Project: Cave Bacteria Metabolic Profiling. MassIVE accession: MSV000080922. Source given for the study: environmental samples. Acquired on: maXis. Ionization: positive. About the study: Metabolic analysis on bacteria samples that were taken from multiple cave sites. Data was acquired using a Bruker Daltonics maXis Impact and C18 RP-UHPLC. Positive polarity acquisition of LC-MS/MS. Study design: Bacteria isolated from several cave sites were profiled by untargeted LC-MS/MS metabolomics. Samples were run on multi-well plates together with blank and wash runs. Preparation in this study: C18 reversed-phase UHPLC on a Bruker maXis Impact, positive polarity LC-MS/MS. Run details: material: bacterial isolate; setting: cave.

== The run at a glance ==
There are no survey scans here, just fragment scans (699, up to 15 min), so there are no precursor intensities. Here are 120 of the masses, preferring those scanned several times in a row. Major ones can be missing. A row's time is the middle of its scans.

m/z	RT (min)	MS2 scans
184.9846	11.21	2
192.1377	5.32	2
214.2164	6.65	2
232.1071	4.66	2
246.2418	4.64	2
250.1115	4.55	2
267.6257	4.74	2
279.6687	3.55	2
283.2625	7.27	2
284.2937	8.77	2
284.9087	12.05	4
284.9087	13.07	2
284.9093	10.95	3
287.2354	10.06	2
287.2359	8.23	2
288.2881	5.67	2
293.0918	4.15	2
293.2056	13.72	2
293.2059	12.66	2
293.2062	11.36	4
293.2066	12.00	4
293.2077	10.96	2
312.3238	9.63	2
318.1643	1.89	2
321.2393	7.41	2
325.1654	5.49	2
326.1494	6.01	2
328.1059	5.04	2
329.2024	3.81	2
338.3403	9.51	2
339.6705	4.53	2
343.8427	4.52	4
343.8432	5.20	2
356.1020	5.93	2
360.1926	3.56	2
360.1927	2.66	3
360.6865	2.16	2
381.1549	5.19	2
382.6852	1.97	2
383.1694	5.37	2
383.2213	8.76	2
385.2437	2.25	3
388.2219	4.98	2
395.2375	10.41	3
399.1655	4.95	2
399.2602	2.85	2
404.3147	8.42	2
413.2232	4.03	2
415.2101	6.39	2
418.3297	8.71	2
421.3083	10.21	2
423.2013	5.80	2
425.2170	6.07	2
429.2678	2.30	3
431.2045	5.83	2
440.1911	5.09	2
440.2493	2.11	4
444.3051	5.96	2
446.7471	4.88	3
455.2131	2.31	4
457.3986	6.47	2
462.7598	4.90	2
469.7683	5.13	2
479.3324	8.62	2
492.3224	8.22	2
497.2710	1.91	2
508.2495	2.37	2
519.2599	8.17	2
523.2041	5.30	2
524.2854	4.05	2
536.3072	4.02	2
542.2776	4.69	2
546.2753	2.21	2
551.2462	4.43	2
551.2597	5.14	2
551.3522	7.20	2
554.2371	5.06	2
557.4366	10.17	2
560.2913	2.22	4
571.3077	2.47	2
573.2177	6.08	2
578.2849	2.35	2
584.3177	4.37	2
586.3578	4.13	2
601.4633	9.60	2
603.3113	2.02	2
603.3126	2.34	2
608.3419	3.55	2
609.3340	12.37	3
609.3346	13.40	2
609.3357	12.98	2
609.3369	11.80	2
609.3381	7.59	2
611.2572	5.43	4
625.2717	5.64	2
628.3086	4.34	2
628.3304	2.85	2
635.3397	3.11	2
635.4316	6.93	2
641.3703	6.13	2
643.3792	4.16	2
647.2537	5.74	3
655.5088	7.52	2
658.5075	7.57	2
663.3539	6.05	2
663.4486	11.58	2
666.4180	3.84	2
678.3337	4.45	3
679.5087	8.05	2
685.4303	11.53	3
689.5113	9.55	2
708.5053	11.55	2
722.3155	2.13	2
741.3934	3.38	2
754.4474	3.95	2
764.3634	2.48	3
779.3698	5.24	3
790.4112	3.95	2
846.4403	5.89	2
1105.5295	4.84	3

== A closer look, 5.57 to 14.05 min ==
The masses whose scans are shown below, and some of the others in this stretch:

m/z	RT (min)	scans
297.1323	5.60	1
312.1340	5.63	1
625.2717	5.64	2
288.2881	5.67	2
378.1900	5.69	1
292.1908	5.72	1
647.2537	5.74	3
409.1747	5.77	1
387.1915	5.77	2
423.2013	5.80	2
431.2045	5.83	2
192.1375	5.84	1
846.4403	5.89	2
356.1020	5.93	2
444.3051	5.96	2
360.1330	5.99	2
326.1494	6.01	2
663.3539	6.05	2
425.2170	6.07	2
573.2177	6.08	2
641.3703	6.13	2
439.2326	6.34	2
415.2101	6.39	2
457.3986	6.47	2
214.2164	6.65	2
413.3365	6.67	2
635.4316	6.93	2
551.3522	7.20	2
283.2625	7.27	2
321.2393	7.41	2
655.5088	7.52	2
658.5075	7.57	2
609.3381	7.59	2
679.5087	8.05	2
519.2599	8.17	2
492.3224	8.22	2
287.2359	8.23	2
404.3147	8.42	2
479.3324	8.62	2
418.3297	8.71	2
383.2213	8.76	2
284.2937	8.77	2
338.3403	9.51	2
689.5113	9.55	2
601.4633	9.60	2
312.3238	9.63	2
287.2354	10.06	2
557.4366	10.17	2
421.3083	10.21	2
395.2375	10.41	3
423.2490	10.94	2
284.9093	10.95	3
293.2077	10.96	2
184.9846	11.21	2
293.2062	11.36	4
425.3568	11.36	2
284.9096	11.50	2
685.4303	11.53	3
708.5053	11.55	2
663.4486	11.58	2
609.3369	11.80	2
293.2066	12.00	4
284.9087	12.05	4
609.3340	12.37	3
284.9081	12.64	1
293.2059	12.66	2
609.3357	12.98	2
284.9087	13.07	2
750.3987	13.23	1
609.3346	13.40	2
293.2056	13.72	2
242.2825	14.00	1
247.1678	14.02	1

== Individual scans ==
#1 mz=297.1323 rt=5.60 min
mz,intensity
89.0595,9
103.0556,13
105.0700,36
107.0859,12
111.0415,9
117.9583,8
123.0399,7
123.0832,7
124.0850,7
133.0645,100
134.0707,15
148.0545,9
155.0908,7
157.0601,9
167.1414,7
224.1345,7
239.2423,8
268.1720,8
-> Small ions: 89.0595 C4H9O2+. No confident formula. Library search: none.

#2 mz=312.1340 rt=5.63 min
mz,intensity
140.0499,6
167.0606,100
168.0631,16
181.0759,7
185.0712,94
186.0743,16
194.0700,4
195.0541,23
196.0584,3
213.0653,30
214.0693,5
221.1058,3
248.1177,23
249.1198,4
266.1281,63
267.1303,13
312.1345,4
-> Tentatively CC(C)C(NC(=O)c1cc2c(cn1)[nH]c1ccccc12)C(=O)O (C17H17N3O3, [M+H]+). Estimated probability 0.58.
Structure candidates for C17H17N3O3 [M+H]+, most likely first:
CC(C)C(NC(=O)c1cc2c(cn1)[nH]c1ccccc12)C(=O)O (0.58)
CC(C)C(NC(=O)c1nccc2c1[nH]c1ccccc12)C(=O)O (in silico) (0.05)
not listed (0.37)
Assigned peaks:
140.0499 C10H6N+
167.0606 C11H7N2+
181.0759 C12H9N2+
185.0712 C11H9N2O+
194.0700 C12H8N3+
195.0541 C12H7N2O+
213.0653 C12H9N2O2+ (C5H9NO lost)
248.1177 C16H14N3+ (CH2O2 + H2O lost)
266.1281 C16H16N3O+ (CH2O2 lost)
312.1345 C17H18N3O3+ precursor

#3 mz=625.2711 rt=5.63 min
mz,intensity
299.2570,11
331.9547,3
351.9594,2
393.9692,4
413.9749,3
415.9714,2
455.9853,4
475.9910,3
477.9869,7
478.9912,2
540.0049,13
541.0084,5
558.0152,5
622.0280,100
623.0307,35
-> Ion formula probably C24H51O14P2+. A better scan would help confirm this. Much of the strong signal is not assigned to this ion.

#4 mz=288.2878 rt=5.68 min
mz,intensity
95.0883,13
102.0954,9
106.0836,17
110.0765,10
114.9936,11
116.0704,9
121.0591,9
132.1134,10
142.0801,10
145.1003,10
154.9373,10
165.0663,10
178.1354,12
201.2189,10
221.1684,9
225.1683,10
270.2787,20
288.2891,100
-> Ion formula probably C17H38NO2+. A better scan would help confirm this.

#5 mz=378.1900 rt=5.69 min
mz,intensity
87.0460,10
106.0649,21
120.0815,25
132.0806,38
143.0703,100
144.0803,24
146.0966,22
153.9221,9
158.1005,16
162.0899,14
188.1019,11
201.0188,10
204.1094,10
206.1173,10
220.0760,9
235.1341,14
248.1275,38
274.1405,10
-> Ion C20H28NO6+, likely [M+H]+ of C20H27NO6; structure open. Estimated probability 0.76.
Structure candidates for C20H27NO6 [M+H]+, most likely first:
C=C(C)C(=O)OCC(O)CN(CC(O)COC(=O)C(=C)C)c1ccccc1 (0.37)
not listed (0.63)
Assigned peaks:
87.0460 C4H7O2+
106.0649 C7H8N+
120.0815 C8H10N+
132.0806 C9H10N+
143.0703 C7H11O3+
144.0803 C10H10N+
146.0966 C10H12N+
162.0899 C10H12NO+
206.1173 C12H16NO2+
235.1341 C14H19O3+
248.1275 C14H18NO3+

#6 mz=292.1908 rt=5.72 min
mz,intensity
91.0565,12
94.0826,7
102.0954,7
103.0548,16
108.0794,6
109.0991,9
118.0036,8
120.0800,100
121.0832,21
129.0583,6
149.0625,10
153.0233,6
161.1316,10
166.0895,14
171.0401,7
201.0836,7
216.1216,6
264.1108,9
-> Likely Phe-C8:0, CCCCCCCC(=O)NC(Cc1ccccc1)C(=O)O or a close isomer (C17H25NO3, [M+H]+). Estimated probability 0.75.
Structure candidates for C17H25NO3 [M+H]+, most likely first:
Phe-C8:0, CCCCCCCC(=O)NC(Cc1ccccc1)C(=O)O (0.41)
2-(5,5-dimethylhexanoylamino)-3-phenylpropanoic acid, CC(C)(C)CCCC(=O)NC(Cc1ccccc1)C(=O)O (0.05)
CC(C)CCCCC(=O)NC(Cc1ccccc1)C(=O)O (in silico) (0.04)
2-[(3-ethyl-4-methylpentanoyl)amino]-3-phenylpropanoic acid, CCC(CC(=O)NC(Cc1ccccc1)C(=O)O)C(C)C (0.03)
not listed (0.47)
Assigned peaks:
103.0548 C8H7+
108.0794 C7H10N+
120.0800 C8H10N+
161.1316 C12H17+

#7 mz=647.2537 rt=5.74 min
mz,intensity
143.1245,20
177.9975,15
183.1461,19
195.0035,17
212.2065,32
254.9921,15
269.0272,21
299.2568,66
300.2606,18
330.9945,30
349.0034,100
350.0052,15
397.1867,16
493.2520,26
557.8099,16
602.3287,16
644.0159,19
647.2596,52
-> Ion formula probably C24H50NaO14P2+. A better scan would help confirm this.

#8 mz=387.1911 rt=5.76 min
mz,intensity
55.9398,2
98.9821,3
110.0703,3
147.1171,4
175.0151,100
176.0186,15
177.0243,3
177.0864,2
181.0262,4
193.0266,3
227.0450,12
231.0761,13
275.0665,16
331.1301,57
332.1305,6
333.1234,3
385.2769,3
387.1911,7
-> Ion formula probably C19H32O6P+. Estimated probability 0.66.
Structure candidates for C19H31O6P [M+H]+, most likely first:
CC(C)(C)c1ccc(OP2(=O)OCC(CO)(CO)CO2)c(C(C)(C)C)c1 (in silico) (0.18)
not listed (0.82)
Assigned peaks:
175.0151 C6H8O4P+
227.0450 C10H12O4P+
231.0761 C10H16O4P+
275.0665 C11H16O6P+
331.1301 C15H24O6P+ (C4H8 lost)
387.1911 C19H32O6P+ precursor

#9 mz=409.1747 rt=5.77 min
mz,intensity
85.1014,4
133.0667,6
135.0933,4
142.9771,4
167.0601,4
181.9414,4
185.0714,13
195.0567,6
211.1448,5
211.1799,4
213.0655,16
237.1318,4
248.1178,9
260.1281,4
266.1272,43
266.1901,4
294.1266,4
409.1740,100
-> Ion formula probably C21H26N2NaO5+. Another ion of the same compound would help confirm this. Estimated probability 0.69.
Assigned peaks:
85.1014 C6H13+
133.0667 C9H9O+
135.0933 C8H11N2+
185.0714 C11H9N2O+
195.0567 C12H7N2O+
409.1740 C21H26N2NaO5+ precursor

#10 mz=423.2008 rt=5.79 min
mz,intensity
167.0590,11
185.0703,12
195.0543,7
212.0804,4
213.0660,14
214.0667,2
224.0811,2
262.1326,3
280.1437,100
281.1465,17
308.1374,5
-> Tentatively CC(C)CC(NC(=O)c1cc2c(cn1)[nH]c1ccccc12)C(=O)N1CCCC1C(=O)O or a related isomer (C23H26N4O4, [M+H]+). Estimated probability 0.67.
Assigned peaks:
167.0590 C11H7N2+
185.0703 C11H9N2O+
195.0543 C12H7N2O+
213.0660 C12H9N2O2+
280.1437 C17H18N3O+
308.1374 C18H18N3O2+

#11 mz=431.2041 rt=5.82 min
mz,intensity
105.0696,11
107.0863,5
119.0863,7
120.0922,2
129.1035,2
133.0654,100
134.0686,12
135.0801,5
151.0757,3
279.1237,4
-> Ion C24H31O7+, likely [M+H]+ of C24H30O7; structure open. Estimated probability 0.88. Likely class: Benzene and substituted derivatives.
Assigned peaks:
105.0696 C8H9+
107.0863 C8H11+
119.0863 C9H11+
133.0654 C9H9O+
135.0801 C9H11O+

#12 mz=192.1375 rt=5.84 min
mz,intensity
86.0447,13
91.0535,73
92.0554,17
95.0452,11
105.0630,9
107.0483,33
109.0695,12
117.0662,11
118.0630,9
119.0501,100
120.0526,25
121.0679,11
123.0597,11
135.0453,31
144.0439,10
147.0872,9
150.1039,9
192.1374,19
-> Ion formula C12H18NO+; adduct and structure open. Estimated probability 0.98. Likely class: Benzene and substituted derivatives. A better scan would help confirm this.
Assigned peaks:
91.0535 C7H7+
107.0483 C7H7O+ (C5H11N lost)
119.0501 C8H7O+ (C4H11N lost)
192.1374 C12H18NO+ precursor

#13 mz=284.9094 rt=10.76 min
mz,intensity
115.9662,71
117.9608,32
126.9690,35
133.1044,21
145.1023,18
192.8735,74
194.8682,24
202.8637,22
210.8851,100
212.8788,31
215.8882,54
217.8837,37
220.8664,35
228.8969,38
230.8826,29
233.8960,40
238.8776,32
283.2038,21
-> Likely inorganic or metal-containing ion. Estimated probability 0.80.

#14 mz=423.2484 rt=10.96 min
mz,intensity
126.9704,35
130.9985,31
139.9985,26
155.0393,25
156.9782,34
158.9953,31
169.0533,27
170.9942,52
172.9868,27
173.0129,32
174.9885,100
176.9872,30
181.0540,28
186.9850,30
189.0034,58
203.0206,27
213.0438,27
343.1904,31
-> No confident formula. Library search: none.

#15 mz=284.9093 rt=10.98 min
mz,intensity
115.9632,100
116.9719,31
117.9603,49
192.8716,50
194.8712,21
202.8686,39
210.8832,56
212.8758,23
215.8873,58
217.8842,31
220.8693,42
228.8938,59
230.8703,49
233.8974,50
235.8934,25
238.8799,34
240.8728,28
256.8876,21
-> Likely inorganic or metal-containing ion. Estimated probability 0.80.

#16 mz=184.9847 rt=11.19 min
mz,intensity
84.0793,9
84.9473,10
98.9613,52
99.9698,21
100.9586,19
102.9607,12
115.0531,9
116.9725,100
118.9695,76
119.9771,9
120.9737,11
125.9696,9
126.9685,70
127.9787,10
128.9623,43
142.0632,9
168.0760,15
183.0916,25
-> Likely inorganic or metal-containing ion. Estimated probability 0.80.

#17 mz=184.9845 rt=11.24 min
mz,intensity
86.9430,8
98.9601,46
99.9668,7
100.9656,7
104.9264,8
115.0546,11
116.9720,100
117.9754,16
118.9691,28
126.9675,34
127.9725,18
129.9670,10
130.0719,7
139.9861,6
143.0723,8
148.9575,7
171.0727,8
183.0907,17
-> Likely inorganic or metal-containing ion. Estimated probability 0.80.

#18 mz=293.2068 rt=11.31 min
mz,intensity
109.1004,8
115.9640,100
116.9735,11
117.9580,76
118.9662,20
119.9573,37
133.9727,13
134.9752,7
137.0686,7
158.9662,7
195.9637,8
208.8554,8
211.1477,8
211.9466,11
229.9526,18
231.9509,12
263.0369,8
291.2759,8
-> No confident formula. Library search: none.

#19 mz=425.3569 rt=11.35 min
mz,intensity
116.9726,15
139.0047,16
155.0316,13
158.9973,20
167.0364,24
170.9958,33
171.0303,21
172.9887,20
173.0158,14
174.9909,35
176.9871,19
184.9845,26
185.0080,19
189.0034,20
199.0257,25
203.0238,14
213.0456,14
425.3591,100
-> No confident formula. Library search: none.

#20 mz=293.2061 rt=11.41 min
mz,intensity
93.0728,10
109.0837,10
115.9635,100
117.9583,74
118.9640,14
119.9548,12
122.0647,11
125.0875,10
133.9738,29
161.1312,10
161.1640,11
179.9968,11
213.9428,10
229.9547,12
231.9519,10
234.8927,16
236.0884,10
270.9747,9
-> Mass differences fit C5H8O4 to 161.1640. Small ions: 161.1640 C8H21N2O+. No confident formula. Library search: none.

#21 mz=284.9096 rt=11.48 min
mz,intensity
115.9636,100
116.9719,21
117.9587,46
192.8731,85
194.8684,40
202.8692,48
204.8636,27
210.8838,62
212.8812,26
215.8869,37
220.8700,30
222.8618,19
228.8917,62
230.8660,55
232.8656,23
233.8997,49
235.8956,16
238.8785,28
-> Likely inorganic or metal-containing ion. Estimated probability 0.80.

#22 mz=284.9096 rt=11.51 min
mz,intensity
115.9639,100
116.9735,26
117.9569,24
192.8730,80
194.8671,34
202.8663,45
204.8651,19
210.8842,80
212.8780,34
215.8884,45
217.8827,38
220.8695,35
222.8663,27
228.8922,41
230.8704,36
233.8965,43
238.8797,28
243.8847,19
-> Likely inorganic or metal-containing ion. Estimated probability 0.80.

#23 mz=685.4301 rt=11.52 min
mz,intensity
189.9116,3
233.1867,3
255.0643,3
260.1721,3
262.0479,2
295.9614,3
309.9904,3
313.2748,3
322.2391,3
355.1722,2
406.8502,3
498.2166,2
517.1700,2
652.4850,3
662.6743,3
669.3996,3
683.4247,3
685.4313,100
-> Ion formula probably C42H63NaO4P+. Another ion of the same compound would help confirm this.

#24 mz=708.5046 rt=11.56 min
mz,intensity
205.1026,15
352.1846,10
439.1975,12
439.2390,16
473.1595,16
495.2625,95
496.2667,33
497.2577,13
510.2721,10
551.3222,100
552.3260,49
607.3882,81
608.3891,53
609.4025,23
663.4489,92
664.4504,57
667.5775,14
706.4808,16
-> Mass differences fit C2H7N to 663.4489. Candidate ion formulas, none certain: C40H70NO9+ 0.37. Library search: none.

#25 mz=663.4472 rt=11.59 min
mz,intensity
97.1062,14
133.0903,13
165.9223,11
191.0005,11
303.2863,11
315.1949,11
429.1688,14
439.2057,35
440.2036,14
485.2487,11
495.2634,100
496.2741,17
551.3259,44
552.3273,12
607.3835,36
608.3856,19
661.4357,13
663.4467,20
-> Ion formula C42H64O4P+; adduct and structure open. A better scan would help confirm this.

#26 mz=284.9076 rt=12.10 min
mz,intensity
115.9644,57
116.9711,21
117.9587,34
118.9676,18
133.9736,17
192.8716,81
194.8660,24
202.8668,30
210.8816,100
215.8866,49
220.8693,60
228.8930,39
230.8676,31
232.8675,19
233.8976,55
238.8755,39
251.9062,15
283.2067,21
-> Likely inorganic or metal-containing ion. A better scan would help confirm this. Estimated probability 0.78.

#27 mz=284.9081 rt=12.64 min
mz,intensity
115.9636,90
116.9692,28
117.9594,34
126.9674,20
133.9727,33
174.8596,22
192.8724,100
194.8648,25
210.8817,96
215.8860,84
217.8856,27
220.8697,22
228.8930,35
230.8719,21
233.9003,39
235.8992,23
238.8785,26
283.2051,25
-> Likely inorganic or metal-containing ion. Estimated probability 0.80.

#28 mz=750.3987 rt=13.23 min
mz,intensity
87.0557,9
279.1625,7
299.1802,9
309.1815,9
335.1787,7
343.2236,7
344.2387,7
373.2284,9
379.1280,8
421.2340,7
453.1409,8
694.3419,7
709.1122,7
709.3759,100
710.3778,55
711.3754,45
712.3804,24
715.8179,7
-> Small ions: 87.0557 C3H7N2O+. Candidate ion formulas, none certain: C46H56NO8+ 0.12. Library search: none.

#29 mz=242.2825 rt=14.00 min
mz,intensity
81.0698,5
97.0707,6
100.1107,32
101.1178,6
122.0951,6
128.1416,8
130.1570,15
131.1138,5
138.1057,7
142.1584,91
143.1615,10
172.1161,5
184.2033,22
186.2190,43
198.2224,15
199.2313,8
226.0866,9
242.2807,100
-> Mass differences fit C4H8 to 186.2190. Small ions: 142.1584 C9H20N+, 128.1416 C8H18N+, 100.1107 C6H14N+. No confident formula. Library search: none.

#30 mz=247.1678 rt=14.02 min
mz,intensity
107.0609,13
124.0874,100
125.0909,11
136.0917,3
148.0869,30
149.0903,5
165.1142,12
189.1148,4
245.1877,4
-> Ion formula probably C12H19N6+. Estimated probability 0.74.
Assigned peaks:
107.0609 C6H7N2+
124.0874 C6H10N3+
148.0869 C8H10N3+ (C4H9N3 lost)
165.1142 C8H13N4+ (C4H6N2 lost)
189.1148 C10H13N4+ (C2H6N2 lost)

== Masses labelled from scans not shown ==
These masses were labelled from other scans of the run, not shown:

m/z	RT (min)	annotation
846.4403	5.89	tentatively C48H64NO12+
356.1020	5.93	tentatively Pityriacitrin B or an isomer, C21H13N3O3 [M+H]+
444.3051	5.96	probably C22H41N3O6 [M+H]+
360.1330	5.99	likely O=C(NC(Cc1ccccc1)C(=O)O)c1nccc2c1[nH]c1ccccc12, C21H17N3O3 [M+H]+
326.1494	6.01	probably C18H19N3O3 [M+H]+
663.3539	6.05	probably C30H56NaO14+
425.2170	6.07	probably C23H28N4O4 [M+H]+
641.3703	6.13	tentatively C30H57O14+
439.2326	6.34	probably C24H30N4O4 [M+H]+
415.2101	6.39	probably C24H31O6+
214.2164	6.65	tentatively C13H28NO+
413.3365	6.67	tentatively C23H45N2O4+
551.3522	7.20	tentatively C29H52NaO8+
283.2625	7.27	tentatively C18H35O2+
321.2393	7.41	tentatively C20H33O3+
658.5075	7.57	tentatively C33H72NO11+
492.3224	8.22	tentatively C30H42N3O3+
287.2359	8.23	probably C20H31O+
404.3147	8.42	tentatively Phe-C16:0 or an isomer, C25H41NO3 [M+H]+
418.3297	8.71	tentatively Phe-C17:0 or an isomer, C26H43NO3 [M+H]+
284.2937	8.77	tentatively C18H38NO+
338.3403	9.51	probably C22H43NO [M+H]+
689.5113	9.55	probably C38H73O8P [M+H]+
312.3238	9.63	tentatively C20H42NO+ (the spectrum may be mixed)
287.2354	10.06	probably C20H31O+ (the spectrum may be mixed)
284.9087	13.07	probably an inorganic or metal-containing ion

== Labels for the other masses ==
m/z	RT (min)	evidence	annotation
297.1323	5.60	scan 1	unassigned
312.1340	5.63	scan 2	tentatively CC(C)C(NC(=O)c1cc2c(cn1)[nH]c1ccccc12)C(=O)O, C17H17N3O3 [M+H]+
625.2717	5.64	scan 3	tentatively C24H51O14P2+ (the spectrum may be mixed)
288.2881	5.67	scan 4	tentatively C17H38NO2+
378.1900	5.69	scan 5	probably C20H27NO6 [M+H]+
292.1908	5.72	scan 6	likely Phe-C8:0 or an isomer, C17H25NO3 [M+H]+
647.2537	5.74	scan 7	tentatively C24H50NaO14P2+
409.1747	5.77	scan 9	tentatively C21H26N2NaO5+
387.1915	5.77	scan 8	tentatively C19H32O6P+
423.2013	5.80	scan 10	tentatively CC(C)CC(NC(=O)c1cc2c(cn1)[nH]c1ccccc12)C(=O)N1CCCC1C(=O)O or an isomer, C23H26N4O4 [M+H]+
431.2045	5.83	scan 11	probably C24H30O7 [M+H]+
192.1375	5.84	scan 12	probably C12H18NO+
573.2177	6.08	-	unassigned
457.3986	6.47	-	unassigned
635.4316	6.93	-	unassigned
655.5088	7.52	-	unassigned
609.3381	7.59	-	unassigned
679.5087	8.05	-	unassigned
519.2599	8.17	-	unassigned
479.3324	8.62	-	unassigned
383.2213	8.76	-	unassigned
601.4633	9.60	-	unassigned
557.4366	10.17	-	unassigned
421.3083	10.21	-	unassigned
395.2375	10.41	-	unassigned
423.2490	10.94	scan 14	unassigned
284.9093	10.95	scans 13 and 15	probably an inorganic or metal-containing ion
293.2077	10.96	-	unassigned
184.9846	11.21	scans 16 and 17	probably an inorganic or metal-containing ion
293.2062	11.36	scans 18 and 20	unassigned
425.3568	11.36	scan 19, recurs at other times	unassigned (perhaps background, or a peak's tail)
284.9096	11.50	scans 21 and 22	probably an inorganic or metal-containing ion
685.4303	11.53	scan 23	tentatively C42H63NaO4P+
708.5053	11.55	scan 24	unassigned
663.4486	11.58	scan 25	probably C42H64O4P+
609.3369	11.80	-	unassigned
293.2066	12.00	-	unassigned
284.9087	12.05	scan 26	probably an inorganic or metal-containing ion
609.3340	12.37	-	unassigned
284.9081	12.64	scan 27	probably an inorganic or metal-containing ion
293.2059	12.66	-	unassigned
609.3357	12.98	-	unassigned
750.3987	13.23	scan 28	unassigned
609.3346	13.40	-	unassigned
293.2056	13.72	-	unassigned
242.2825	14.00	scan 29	unassigned
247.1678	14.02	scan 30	tentatively C12H19N6+